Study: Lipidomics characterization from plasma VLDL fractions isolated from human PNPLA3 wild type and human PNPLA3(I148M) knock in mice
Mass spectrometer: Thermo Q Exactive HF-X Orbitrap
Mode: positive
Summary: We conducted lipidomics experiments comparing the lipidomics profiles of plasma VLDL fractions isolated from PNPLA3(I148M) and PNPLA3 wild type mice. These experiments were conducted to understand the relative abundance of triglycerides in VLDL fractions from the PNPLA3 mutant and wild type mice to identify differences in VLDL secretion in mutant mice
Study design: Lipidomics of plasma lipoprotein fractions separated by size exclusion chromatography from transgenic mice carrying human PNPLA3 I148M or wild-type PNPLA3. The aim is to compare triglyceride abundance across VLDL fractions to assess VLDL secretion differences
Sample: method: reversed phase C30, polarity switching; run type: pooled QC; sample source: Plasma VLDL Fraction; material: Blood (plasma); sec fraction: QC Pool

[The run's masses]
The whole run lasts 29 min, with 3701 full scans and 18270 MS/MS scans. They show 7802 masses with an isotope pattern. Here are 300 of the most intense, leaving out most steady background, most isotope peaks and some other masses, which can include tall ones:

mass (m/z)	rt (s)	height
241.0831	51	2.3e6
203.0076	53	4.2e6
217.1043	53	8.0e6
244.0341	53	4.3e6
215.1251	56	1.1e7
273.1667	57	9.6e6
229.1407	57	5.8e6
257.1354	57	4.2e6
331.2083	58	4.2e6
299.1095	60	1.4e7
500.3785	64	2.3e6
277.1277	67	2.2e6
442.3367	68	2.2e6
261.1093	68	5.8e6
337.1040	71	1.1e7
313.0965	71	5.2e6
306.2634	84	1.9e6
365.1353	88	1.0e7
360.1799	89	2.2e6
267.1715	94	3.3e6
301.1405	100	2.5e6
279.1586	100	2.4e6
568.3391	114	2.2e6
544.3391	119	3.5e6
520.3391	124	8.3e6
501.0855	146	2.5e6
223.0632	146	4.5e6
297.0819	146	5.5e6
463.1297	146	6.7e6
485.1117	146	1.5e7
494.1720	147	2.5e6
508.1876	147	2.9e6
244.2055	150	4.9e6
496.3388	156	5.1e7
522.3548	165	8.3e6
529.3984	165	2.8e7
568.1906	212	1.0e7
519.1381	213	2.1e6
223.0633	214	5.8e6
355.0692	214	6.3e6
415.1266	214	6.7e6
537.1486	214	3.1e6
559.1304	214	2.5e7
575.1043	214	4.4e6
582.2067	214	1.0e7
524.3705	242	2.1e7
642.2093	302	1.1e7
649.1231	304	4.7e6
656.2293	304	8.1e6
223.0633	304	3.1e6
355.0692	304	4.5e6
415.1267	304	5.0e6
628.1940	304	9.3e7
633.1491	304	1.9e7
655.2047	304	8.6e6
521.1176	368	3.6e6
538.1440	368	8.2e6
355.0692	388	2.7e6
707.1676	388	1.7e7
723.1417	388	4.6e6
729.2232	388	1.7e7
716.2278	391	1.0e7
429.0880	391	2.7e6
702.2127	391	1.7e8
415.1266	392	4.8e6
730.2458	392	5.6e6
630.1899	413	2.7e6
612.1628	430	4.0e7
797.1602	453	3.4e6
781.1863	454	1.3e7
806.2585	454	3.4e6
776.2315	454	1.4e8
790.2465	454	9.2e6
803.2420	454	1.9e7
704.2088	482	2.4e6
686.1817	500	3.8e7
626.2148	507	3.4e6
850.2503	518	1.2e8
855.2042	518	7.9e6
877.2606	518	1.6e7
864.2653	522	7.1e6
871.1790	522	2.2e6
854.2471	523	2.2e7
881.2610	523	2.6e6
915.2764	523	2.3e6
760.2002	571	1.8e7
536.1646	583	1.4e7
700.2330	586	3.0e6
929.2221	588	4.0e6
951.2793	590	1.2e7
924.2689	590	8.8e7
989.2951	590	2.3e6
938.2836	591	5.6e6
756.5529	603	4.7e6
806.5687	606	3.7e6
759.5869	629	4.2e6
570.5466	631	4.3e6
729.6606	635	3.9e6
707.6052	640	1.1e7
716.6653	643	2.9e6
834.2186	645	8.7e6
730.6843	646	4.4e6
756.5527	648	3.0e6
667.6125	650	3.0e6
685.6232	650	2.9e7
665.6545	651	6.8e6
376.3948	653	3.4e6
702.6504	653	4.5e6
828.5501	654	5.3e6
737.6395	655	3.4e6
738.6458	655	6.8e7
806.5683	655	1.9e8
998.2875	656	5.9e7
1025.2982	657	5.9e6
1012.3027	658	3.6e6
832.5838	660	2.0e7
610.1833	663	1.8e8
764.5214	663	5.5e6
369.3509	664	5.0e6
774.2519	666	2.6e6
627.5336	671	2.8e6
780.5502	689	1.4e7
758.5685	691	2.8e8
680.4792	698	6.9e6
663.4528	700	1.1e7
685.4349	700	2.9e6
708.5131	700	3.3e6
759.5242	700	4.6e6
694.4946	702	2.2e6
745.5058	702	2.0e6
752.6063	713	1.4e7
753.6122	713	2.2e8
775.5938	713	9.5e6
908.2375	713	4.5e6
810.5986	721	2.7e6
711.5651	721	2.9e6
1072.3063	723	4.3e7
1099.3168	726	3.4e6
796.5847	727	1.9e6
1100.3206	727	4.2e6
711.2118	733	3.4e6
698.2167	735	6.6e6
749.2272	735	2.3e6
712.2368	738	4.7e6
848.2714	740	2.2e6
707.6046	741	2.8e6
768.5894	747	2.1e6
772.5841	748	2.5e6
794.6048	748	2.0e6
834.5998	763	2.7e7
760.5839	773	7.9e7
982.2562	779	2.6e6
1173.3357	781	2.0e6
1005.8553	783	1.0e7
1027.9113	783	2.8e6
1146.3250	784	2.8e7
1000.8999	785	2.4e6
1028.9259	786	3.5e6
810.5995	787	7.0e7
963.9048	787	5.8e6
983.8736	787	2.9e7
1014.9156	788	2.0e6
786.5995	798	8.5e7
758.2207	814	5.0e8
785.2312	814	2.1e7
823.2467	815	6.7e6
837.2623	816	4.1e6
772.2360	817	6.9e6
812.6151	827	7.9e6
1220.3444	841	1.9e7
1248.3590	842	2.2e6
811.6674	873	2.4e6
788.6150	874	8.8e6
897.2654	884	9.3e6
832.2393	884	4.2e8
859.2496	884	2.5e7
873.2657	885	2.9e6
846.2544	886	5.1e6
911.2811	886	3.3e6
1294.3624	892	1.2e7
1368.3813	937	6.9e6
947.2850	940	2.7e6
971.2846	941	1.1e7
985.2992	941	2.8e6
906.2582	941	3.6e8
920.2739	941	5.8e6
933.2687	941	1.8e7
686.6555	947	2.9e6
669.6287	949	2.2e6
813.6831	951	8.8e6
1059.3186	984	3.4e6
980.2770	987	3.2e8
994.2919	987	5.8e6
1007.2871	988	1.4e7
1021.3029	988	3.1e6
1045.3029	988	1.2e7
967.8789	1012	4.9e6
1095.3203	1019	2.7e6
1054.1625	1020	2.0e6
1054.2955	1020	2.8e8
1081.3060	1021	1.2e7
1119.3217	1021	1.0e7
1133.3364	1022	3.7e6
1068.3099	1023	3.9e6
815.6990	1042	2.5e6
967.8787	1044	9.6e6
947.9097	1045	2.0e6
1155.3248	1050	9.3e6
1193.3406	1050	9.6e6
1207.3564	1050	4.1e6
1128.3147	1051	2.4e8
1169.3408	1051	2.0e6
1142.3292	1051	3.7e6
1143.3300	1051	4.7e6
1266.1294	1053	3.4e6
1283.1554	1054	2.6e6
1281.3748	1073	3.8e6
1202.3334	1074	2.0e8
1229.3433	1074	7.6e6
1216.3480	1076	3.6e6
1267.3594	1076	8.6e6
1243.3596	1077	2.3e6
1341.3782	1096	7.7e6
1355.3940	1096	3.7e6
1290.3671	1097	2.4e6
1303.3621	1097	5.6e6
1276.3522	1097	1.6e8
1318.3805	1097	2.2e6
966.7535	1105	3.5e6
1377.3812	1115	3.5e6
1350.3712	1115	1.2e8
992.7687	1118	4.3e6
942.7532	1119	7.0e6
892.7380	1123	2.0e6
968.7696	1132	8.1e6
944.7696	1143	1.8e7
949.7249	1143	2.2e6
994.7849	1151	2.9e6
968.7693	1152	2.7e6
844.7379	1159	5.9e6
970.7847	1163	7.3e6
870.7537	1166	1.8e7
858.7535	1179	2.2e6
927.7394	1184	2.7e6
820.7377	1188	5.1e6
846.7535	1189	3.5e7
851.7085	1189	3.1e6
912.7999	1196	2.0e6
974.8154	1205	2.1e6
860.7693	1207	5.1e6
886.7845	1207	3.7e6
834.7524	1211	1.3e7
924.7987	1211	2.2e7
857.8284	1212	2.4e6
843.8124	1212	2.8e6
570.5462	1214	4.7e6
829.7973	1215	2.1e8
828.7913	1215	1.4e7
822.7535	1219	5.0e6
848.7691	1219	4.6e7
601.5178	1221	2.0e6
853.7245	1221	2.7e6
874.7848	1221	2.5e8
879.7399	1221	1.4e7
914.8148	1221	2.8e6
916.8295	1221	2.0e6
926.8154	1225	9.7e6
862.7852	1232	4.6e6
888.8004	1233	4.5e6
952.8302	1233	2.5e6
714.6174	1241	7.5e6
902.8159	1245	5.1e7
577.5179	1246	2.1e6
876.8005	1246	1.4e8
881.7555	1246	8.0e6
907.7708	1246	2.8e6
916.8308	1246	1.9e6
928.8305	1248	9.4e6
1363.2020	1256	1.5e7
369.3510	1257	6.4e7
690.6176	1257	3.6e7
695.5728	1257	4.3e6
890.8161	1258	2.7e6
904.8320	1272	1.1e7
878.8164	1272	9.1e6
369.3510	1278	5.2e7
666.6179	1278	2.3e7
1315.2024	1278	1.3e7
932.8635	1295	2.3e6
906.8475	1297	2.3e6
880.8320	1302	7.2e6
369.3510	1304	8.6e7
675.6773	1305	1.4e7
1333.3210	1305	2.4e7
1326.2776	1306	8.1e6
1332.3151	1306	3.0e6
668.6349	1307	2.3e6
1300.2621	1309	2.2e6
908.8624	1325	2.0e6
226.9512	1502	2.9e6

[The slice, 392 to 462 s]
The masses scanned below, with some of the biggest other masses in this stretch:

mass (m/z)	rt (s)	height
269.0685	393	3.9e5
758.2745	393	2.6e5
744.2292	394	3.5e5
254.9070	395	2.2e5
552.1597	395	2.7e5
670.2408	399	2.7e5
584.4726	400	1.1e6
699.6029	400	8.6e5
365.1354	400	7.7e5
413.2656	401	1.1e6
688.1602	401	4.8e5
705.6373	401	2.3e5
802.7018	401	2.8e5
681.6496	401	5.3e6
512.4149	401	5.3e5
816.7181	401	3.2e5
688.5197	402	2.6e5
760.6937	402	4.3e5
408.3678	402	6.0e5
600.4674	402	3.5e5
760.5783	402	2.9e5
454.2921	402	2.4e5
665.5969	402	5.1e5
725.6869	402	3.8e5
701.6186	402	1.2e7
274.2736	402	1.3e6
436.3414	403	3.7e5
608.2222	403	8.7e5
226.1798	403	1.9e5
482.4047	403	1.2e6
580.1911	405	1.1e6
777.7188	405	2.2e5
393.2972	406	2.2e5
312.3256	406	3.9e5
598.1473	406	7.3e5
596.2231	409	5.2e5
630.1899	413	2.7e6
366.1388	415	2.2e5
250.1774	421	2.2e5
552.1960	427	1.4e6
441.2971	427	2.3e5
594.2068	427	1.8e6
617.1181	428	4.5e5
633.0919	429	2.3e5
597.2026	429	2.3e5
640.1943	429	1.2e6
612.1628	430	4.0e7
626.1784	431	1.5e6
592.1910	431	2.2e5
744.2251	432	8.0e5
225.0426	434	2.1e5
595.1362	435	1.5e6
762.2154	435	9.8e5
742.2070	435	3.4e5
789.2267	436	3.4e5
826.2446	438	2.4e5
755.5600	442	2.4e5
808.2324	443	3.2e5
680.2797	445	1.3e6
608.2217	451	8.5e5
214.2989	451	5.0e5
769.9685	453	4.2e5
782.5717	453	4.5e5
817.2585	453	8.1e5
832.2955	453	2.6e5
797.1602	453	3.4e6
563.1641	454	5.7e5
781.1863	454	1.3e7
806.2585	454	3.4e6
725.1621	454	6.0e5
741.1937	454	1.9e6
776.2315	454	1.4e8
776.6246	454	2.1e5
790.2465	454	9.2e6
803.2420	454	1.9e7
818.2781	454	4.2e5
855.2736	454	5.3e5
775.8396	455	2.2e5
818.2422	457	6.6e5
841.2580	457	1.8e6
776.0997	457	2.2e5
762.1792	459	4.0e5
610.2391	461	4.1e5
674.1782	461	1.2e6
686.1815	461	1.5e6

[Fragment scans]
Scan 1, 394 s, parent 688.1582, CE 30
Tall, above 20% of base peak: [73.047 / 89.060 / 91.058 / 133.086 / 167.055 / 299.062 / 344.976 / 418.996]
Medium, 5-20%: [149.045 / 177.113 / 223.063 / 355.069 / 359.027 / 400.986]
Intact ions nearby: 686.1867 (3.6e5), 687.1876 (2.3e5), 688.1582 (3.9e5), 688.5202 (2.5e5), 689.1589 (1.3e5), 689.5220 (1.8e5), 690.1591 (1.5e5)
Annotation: Low-mass fragments fit 149.045 C5H9O5+, 133.086 C6H13O3+, 89.060 C4H9O2+. Possible markers: 133.086 (polyethylene glycol unit), 89.060 (polyethylene glycol unit). No formula scored well. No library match.

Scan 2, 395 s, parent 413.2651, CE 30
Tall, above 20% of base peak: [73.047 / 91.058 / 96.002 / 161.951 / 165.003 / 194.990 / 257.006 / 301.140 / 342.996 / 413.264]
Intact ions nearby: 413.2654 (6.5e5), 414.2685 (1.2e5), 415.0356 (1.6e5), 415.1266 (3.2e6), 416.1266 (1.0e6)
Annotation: Tentative composition C24H38NaO4+. This scan alone may not settle the call. Much of the strong signal is not assigned to this ion.

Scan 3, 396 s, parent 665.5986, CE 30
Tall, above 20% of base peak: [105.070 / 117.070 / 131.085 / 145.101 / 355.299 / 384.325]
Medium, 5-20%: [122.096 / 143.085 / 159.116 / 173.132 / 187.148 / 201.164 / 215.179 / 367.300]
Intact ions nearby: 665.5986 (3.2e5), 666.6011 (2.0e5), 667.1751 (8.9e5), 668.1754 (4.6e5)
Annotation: Tentative composition C44H77N2O2+.
Candidates for C44H76N2O2 [M+H]+, with the chance of each: CCCCCCCCC=CCCCCCCCC(=O)NCc1cccc(CNC(=O)CCCCCCCC=CCCCCCCCC)c1, p=0.11; CCCCCCCCC=CCCCCCCCC(=O)NCc1ccc(CNC(=O)CCCCCCCC=CCCCCCCCC)cc1, p=0.05; none of these, p=0.84
Peaks: m/z 105.070 C8H9+; m/z 117.070 C9H9+; m/z 122.096 C8H12N+; m/z 131.085 C10H11+; m/z 143.085 C11H11+; m/z 145.101 C11H13+; m/z 159.116 C12H15+; m/z 173.132 C13H17+; m/z 187.148 C14H19+; m/z 201.164 C15H21+; m/z 215.179 C16H23+; m/z 355.299 C25H39O+; m/z 367.300 C26H39O+

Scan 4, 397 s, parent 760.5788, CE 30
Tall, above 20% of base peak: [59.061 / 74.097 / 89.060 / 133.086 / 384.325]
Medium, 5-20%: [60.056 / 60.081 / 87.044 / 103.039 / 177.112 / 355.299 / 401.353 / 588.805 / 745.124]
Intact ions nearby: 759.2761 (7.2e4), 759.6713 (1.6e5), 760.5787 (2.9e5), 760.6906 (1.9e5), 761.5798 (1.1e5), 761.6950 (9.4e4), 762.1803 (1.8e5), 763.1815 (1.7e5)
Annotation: Tentative composition C38H82NO13+.
Peaks: m/z 87.044 C4H7O2+; m/z 89.060 C4H9O2+; m/z 103.039 C4H7O3+; m/z 133.086 C6H13O3+; m/z 177.112 C8H17O4+; m/z 355.299 C25H39O+; m/z 384.325 C26H42NO+

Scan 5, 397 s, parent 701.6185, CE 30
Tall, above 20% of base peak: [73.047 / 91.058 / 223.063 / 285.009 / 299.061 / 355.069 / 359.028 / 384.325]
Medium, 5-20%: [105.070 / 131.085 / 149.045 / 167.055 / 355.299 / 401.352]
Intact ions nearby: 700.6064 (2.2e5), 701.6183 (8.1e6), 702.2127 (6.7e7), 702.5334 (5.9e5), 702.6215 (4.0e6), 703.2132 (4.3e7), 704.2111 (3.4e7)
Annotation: Likely siloxane background ion.

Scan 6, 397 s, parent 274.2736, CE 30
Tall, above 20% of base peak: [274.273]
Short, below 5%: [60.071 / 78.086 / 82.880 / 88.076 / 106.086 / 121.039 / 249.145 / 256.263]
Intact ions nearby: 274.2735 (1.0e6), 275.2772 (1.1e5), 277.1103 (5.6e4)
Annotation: Tentatively Lauryldiethanolamine, CCCCCCCCCCCCN(CCO)CCO or a related isomer (C16H35NO2, [M+H]+).
Peaks: m/z 88.076 C4H10NO+ (loss of C12H26O); m/z 106.086 C4H12NO2+ (loss of C12H24); m/z 256.263 C16H34NO+ (loss of H2O); m/z 274.273 C16H36NO2+ precursor

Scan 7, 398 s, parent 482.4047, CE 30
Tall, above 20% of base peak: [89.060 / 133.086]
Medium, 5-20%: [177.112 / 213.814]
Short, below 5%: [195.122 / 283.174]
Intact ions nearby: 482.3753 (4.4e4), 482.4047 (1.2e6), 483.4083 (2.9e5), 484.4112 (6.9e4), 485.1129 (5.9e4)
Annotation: C25H56NO7+; most likely C25H52O7 as [M+NH4]+. No structure assigned. Likely class: Organooxygen compounds.
Candidates for C25H52O7 [M+NH4]+, with the chance of each: CCCCCCCCCCCCCOCCOCCOCCOCCOCCOCCO, p=0.27; CCCCCCCCCCCC(C)OCCOCCOCCOCCOCCOCCO (in silico), p=0.08; none of these, p=0.65

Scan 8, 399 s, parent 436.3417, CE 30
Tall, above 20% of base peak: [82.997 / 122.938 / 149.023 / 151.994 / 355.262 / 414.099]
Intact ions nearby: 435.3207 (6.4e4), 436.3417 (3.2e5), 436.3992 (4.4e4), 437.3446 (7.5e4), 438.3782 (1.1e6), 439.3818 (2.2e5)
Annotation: Tentative composition C26H46NO4+. Much of the strong signal is not assigned to this ion.

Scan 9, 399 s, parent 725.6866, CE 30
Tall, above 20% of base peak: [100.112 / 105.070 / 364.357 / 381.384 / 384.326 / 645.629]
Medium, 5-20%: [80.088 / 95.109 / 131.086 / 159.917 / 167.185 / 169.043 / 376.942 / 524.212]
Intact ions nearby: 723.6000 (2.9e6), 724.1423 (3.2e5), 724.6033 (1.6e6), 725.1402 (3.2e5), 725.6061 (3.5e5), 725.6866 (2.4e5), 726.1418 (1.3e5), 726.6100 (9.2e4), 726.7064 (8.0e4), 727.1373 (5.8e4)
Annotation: Low-mass fragments fit 131.086 C10H11+, 105.070 C8H9+, 100.112 C6H14N+. Candidate ion formulas, none certain: C43H89N4O4+, score 0.10. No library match. The spectrum may be mixed.

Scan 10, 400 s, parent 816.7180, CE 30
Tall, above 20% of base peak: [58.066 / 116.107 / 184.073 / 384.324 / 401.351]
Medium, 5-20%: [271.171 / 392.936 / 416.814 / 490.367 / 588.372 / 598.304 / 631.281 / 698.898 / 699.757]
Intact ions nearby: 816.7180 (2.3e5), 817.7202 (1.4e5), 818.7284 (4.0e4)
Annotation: Low-mass fragments fit 116.107 C6H14NO+. No formula scored well. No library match.

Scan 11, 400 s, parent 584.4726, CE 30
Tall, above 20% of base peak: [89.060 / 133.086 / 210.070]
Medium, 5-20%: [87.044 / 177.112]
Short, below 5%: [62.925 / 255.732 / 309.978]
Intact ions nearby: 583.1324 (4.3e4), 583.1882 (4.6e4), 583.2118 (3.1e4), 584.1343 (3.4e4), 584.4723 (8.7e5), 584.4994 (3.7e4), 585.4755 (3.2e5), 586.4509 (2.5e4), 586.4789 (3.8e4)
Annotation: Tentatively CCCCCCCCCCCCCCOCCOCCOCCOCCOCCOCCOCCOCCO or a related isomer (C30H62O9, [M+NH4]+). Likely class: Organooxygen compounds.
Candidates for C30H62O9 [M+NH4]+, with the chance of each: CCCCCCCCCCCCCCOCCOCCOCCOCCOCCOCCOCCOCCO, p=0.44; none of these, p=0.56
Peaks: m/z 87.044 C4H7O2+; m/z 89.060 C4H9O2+; m/z 133.086 C6H13O3+; m/z 177.112 C8H17O4+

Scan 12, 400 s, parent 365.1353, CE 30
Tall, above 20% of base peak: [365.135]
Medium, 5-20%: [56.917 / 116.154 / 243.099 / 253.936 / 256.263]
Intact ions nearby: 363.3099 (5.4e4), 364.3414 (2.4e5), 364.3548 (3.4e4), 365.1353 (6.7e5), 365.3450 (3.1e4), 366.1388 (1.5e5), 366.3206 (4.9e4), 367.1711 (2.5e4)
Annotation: Tentative composition C20H22NaO5+.

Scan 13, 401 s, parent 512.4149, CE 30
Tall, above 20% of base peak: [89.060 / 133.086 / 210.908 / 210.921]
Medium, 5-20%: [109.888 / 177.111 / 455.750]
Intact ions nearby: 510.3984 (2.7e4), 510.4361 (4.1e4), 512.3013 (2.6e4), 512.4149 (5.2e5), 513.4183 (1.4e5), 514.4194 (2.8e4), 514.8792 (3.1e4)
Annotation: Tentatively Dodecylheptaglycol, CCCCCCCCCCCCOCCOCCOCCOCCOCCOCCOCCO or a related isomer (C26H54O8, [M+NH4]+). Likely class: Organooxygen compounds.
Candidates for C26H54O8 [M+NH4]+, with the chance of each: Dodecylheptaglycol, CCCCCCCCCCCCOCCOCCOCCOCCOCCOCCOCCO, p=0.33; none of these, p=0.67
Peaks: m/z 89.060 C4H9O2+; m/z 133.086 C6H13O3+; m/z 177.111 C8H17O4+

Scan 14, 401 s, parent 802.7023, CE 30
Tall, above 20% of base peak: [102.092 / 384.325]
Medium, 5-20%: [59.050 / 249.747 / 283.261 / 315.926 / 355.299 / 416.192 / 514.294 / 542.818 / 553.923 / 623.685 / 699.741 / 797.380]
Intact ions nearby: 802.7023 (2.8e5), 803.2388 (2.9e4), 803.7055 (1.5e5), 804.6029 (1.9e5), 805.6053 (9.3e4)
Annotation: Low-mass fragments fit 102.092 C5H12NO+, 59.050 C3H7O+. No formula scored well. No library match.

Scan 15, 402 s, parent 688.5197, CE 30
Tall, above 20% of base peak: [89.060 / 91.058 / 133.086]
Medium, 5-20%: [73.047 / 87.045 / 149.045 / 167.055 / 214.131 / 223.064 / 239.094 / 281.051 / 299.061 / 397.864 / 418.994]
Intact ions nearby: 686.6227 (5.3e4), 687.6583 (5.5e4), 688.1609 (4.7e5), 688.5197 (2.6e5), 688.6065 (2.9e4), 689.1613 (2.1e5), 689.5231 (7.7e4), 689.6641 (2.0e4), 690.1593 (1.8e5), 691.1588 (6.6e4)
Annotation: C34H74NO12+; most likely C34H70O12 as [M+NH4]+. No structure assigned. Likely class: Organooxygen compounds. This scan alone may not settle the call. The spectrum may be mixed.
Candidates for C34H70O12 [M+NH4]+, with the chance of each: CCCCCCCCCCCCOCCOCCOCCOCCOCCOCCOCCOCCOCCOCCOCCO, p=0.29; CCCCCCCCCCC(C)OCCOCCOCCOCCOCCOCCOCCOCCOCCOCCOCCO (in silico), p=0.03; none of these, p=0.68
Peaks: m/z 87.045 C4H7O2+; m/z 89.060 C4H9O2+; m/z 133.086 C6H13O3+; m/z 149.045 C5H9O5+; m/z 167.055 C5H11O6+

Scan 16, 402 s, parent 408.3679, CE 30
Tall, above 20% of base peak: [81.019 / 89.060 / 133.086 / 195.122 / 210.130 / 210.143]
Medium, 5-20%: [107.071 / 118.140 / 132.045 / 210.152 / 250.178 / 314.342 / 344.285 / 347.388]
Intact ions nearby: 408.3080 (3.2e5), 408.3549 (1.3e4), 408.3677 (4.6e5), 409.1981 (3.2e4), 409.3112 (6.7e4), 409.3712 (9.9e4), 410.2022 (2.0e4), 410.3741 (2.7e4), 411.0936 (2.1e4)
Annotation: Tentative composition C22H50NO5+. This spectrum alone may not be enough to confirm it.
Candidates for C22H46O5 [M+NH4]+, with the chance of each: 2-[2-[2-(2-tetradecoxyethoxy)ethoxy]ethoxy]ethanol, CCCCCCCCCCCCCCOCCOCCOCCOCCO, p=0.19; none of these, p=0.81
Peaks: m/z 107.071 C4H11O3+; m/z 195.122 C8H19O5+; m/z 314.342 C20H44NO+ (loss of C2H6O4)

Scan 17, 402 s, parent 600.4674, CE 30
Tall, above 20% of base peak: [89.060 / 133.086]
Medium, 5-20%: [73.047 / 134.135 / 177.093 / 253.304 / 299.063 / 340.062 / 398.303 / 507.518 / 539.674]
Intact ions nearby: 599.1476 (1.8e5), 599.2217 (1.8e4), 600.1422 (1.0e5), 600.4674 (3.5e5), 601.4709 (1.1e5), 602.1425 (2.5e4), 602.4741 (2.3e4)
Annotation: Tentatively Polidocanol, CCCCCCCCCCCCOCCOCCOCCOCCOCCOCCOCCOCCOCCO or a related isomer (C30H62O10, [M+NH4]+). Likely class: Organooxygen compounds.
Peaks: m/z 89.060 C4H9O2+; m/z 133.086 C6H13O3+

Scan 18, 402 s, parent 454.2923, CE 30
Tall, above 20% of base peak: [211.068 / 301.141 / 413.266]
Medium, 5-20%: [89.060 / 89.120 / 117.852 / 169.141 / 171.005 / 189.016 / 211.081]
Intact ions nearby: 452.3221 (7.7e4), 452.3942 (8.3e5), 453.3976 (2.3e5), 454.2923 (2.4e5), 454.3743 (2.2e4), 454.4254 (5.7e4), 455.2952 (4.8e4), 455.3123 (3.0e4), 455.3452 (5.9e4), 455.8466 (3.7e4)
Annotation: Tentative composition C26H41NNaO4+. This ion alone may not settle the call.
Peaks: m/z 189.016 C8H6NaO4+; m/z 301.141 C16H22NaO4+ (loss of C10H19N); m/z 413.266 C24H38NaO4+ (loss of C2H3N)

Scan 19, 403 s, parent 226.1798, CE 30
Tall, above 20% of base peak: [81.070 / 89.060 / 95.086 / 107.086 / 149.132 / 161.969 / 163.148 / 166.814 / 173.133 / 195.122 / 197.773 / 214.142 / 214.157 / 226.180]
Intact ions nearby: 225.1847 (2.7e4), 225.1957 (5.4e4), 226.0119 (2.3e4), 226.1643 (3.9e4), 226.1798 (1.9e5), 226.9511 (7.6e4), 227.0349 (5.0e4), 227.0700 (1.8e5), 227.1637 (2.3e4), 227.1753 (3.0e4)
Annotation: Tentative composition C13H24NO2+. This ion alone may not settle the call.
Peaks: m/z 81.070 C6H9+ (loss of C7H15NO2); m/z 95.086 C7H11+ (loss of C6H13NO2); m/z 107.086 C8H11+ (loss of C5H13NO2); m/z 149.132 C11H17+ (loss of C2H7NO2); m/z 163.148 C12H19+ (loss of CH5NO2); m/z 173.133 C13H17+ (loss of 2 H2O + NH3); m/z 226.180 C13H24NO2+ precursor

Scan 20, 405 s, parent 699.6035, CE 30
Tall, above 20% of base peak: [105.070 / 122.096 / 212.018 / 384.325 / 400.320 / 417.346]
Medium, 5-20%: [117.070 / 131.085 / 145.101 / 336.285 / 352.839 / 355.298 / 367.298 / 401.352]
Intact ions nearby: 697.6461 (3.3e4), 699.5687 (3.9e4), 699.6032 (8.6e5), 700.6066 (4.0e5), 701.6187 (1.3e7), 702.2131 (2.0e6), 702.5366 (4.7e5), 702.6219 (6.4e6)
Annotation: Tentative composition C44H79N2O4+.
Candidates for C44H78N2O4 [M+H]+, with the chance of each: CCCCCCC(O)CC=CCCCCCCCC(=O)NCc1cccc(CNC(=O)CCCCCCCCCCC(O)CCCCCC)c1 (in silico), p=0.15; none of these, p=0.85
Peaks: m/z 105.070 C8H9+; m/z 117.070 C9H9+; m/z 122.096 C8H12N+; m/z 131.085 C10H11+; m/z 145.101 C11H13+; m/z 401.352 C26H45N2O+

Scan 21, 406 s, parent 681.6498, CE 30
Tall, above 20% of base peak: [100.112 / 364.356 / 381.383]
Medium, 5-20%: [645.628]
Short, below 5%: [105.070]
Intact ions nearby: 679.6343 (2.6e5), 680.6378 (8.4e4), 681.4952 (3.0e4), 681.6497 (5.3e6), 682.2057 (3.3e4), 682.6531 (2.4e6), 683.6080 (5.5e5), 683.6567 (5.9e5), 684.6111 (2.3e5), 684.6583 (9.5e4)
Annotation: Composition C42H85N2O4+; not identified further.

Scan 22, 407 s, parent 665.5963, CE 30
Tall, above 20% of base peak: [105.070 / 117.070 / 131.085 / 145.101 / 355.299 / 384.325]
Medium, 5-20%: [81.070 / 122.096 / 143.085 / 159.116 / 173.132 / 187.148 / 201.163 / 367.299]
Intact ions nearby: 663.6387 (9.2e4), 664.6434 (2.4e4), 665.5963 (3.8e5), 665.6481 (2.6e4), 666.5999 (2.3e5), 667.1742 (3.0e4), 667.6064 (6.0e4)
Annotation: Tentative composition C44H77N2O2+.
Candidates for C44H76N2O2 [M+H]+, with the chance of each: CCCCCCCCC=CCCCCCCCC(=O)NCc1cccc(CNC(=O)CCCCCCCC=CCCCCCCCC)c1, p=0.11; CCCCCCCCC=CCCCCCCCC(=O)NCc1ccc(CNC(=O)CCCCCCCC=CCCCCCCCC)cc1, p=0.05; none of these, p=0.84
Peaks: m/z 81.070 C6H9+; m/z 105.070 C8H9+; m/z 117.070 C9H9+; m/z 122.096 C8H12N+; m/z 131.085 C10H11+; m/z 143.085 C11H11+; m/z 145.101 C11H13+; m/z 159.116 C12H15+; m/z 173.132 C13H17+; m/z 187.148 C14H19+; m/z 201.163 C15H21+; m/z 355.299 C25H39O+

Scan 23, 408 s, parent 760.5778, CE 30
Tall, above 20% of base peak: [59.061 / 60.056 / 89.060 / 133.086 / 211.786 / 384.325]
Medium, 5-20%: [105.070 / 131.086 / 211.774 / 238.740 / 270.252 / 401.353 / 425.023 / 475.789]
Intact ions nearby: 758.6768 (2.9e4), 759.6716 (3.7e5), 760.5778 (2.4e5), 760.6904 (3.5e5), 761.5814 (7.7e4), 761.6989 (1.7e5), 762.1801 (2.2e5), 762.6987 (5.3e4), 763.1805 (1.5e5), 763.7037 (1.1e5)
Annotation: Low-mass fragments fit 133.086 C6H13O3+, 131.086 C10H11+, 105.070 C8H9+, 89.060 C4H9O2+. Possible markers: 133.086 (polyethylene glycol unit), 89.060 (polyethylene glycol unit). No formula scored well. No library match. The spectrum may be mixed.

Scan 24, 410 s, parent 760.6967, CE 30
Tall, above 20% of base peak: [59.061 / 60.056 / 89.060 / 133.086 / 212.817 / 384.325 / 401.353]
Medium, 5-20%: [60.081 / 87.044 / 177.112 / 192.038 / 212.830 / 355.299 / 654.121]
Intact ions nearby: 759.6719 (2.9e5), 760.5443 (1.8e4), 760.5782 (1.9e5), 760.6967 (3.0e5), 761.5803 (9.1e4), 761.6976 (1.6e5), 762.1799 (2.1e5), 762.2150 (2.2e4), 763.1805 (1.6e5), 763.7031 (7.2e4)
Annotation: Low-mass fragments fit 133.086 C6H13O3+, 89.060 C4H9O2+, 87.044 C4H7O2+. Possible markers: 133.086 (polyethylene glycol unit), 89.060 (polyethylene glycol unit). No formula scored well. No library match.

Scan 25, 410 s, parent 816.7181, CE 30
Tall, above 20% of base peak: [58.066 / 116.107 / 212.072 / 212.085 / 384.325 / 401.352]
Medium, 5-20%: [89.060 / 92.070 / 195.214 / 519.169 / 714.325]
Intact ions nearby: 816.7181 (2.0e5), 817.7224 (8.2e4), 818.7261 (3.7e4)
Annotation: Low-mass fragments fit 116.107 C6H14NO+, 92.070 C3H10NO2+, 89.060 C4H9O2+. No formula scored well. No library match.

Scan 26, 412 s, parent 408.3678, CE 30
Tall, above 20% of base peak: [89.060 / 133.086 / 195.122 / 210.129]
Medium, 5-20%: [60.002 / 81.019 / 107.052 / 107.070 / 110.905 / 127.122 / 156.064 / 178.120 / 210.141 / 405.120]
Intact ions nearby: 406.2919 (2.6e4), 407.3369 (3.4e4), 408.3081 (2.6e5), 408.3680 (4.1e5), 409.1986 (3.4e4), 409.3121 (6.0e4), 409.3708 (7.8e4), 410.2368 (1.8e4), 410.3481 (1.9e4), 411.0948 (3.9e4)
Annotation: Tentative composition C22H50NO5+. This spectrum alone may not be enough to confirm it.
Candidates for C22H46O5 [M+NH4]+, with the chance of each: 2-[2-[2-(2-tetradecoxyethoxy)ethoxy]ethoxy]ethanol, CCCCCCCCCCCCCCOCCOCCOCCOCCO, p=0.19; none of these, p=0.81
Peaks: m/z 107.070 C4H11O3+; m/z 195.122 C8H19O5+

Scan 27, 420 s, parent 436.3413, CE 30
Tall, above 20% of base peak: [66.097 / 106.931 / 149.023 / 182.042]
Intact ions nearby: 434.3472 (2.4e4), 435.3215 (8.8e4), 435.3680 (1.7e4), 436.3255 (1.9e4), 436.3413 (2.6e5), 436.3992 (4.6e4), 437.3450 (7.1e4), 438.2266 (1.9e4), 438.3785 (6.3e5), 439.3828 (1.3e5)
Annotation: Tentative composition C26H46NO4+. Much of the strong signal is not assigned to this ion.

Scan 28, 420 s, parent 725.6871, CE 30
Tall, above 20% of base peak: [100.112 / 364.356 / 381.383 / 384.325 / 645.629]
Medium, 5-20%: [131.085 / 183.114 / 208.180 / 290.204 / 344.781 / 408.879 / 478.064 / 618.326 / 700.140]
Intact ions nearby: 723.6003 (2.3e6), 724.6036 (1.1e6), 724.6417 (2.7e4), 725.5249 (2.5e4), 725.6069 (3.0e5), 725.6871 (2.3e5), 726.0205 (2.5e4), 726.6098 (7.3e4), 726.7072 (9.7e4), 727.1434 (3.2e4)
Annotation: Low-mass fragments fit 131.085 C10H11+, 100.112 C6H14N+. No formula scored well. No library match. The spectrum may be mixed.

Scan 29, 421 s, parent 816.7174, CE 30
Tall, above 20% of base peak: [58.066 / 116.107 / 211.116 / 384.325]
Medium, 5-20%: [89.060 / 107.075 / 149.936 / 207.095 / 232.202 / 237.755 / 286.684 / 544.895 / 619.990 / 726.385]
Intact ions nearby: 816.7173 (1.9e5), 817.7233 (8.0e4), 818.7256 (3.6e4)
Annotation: Low-mass fragments fit 116.107 C6H14NO+, 89.060 C4H9O2+. Possible markers: 89.060 (polyethylene glycol unit). No formula scored well. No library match.

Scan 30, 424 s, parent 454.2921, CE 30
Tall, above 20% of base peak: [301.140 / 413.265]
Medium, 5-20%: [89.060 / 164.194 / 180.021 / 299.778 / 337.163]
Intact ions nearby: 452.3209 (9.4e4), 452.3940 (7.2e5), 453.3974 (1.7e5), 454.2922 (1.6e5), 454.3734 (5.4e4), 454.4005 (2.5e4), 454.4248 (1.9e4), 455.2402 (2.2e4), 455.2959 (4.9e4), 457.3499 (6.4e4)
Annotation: Low-mass fragments fit 89.060 C4H9O2+. Possible markers: 89.060 (polyethylene glycol unit). No formula scored well. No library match.

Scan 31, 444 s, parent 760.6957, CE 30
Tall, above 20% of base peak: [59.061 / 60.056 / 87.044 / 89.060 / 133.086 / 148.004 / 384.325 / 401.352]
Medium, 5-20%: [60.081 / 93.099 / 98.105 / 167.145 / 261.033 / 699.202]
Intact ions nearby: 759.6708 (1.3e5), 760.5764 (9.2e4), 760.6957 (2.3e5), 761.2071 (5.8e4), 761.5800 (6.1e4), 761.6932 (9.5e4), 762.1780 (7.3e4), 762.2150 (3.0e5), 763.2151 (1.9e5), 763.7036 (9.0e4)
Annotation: Low-mass fragments fit 133.086 C6H13O3+, 89.060 C4H9O2+, 87.044 C4H7O2+. Possible markers: 133.086 (polyethylene glycol unit), 89.060 (polyethylene glycol unit). No formula scored well. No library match.

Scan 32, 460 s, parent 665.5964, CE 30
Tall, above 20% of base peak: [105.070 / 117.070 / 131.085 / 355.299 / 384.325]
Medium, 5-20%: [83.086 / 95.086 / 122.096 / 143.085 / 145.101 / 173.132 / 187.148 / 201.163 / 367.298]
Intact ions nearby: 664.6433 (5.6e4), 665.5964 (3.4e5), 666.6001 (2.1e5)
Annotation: Tentative composition C44H77N2O2+.
Candidates for C44H76N2O2 [M+H]+, with the chance of each: CCCCCCCCC=CCCCCCCCC(=O)NCc1cccc(CNC(=O)CCCCCCCC=CCCCCCCCC)c1, p=0.11; CCCCCCCCC=CCCCCCCCC(=O)NCc1ccc(CNC(=O)CCCCCCCC=CCCCCCCCC)cc1, p=0.05; none of these, p=0.84
Peaks: m/z 83.086 C6H11+; m/z 95.086 C7H11+; m/z 105.070 C8H9+; m/z 117.070 C9H9+; m/z 122.096 C8H12N+; m/z 131.085 C10H11+; m/z 143.085 C11H11+; m/z 145.101 C11H13+; m/z 173.132 C13H17+; m/z 187.148 C14H19+; m/z 201.163 C15H21+

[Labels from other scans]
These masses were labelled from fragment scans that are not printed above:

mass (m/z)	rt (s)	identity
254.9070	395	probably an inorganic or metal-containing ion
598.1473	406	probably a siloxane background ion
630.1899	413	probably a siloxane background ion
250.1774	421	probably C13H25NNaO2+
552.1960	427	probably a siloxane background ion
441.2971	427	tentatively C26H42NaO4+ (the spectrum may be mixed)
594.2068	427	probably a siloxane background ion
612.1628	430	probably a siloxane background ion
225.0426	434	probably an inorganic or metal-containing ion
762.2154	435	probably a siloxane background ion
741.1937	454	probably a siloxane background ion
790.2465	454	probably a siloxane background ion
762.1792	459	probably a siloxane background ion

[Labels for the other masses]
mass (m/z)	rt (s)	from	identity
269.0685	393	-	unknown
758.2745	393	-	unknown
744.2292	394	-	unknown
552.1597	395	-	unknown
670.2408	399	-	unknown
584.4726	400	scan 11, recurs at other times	tentatively CCCCCCCCCCCCCCOCCOCCOCCOCCOCCOCCOCCOCCO or an isomer, C30H62O9 [M+NH4]+, usually a lab contaminant (perhaps background, or a peak's tail)
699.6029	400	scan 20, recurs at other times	tentatively C44H79N2O4+ (perhaps background, or a peak's tail)
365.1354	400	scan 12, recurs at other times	tentatively C20H22NaO5+ (perhaps background, or a peak's tail)
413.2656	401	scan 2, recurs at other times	tentatively C24H38NaO4+ (the spectrum may be mixed) (perhaps background, or a peak's tail)
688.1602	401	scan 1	unknown
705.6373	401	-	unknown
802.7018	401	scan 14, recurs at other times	unknown (perhaps background, or a peak's tail)
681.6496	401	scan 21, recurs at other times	probably C42H85N2O4+ (perhaps background, or a peak's tail)
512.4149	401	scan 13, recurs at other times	tentatively Dodecylheptaglycol or an isomer, C26H54O8 [M+NH4]+, usually a lab contaminant (perhaps background, or a peak's tail)
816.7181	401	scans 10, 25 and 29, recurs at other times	unknown (perhaps background, or a peak's tail)
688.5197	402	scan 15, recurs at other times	probably C34H70O12 [M+NH4]+ (the spectrum may be mixed) (perhaps background, or a peak's tail)
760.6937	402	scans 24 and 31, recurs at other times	unknown (perhaps background, or a peak's tail)
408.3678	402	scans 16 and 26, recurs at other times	tentatively C22H50NO5+ (perhaps background, or a peak's tail)
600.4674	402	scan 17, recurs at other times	tentatively Polidocanol or an isomer, C30H62O10 [M+NH4]+, usually a lab contaminant (perhaps background, or a peak's tail)
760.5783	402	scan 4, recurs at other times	tentatively C38H82NO13+ (perhaps background, or a peak's tail)
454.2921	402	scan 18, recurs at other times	tentatively C26H41NNaO4+ (perhaps background, or a peak's tail)
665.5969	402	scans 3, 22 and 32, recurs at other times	tentatively C44H77N2O2+ (perhaps background, or a peak's tail)
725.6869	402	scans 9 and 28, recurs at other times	unknown (perhaps background, or a peak's tail)
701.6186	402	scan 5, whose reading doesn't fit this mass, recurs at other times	unknown (perhaps background, or a peak's tail)
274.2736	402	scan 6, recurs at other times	tentatively Lauryldiethanolamine or an isomer, C16H35NO2 [M+H]+, usually a lab contaminant (perhaps background, or a peak's tail)
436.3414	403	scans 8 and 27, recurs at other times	tentatively C26H46NO4+ (the spectrum may be mixed) (perhaps background, or a peak's tail)
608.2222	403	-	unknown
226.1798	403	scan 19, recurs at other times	tentatively C13H24NO2+ (perhaps background, or a peak's tail)
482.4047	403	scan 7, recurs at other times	probably C25H52O7 [M+NH4]+ (perhaps background, or a peak's tail)
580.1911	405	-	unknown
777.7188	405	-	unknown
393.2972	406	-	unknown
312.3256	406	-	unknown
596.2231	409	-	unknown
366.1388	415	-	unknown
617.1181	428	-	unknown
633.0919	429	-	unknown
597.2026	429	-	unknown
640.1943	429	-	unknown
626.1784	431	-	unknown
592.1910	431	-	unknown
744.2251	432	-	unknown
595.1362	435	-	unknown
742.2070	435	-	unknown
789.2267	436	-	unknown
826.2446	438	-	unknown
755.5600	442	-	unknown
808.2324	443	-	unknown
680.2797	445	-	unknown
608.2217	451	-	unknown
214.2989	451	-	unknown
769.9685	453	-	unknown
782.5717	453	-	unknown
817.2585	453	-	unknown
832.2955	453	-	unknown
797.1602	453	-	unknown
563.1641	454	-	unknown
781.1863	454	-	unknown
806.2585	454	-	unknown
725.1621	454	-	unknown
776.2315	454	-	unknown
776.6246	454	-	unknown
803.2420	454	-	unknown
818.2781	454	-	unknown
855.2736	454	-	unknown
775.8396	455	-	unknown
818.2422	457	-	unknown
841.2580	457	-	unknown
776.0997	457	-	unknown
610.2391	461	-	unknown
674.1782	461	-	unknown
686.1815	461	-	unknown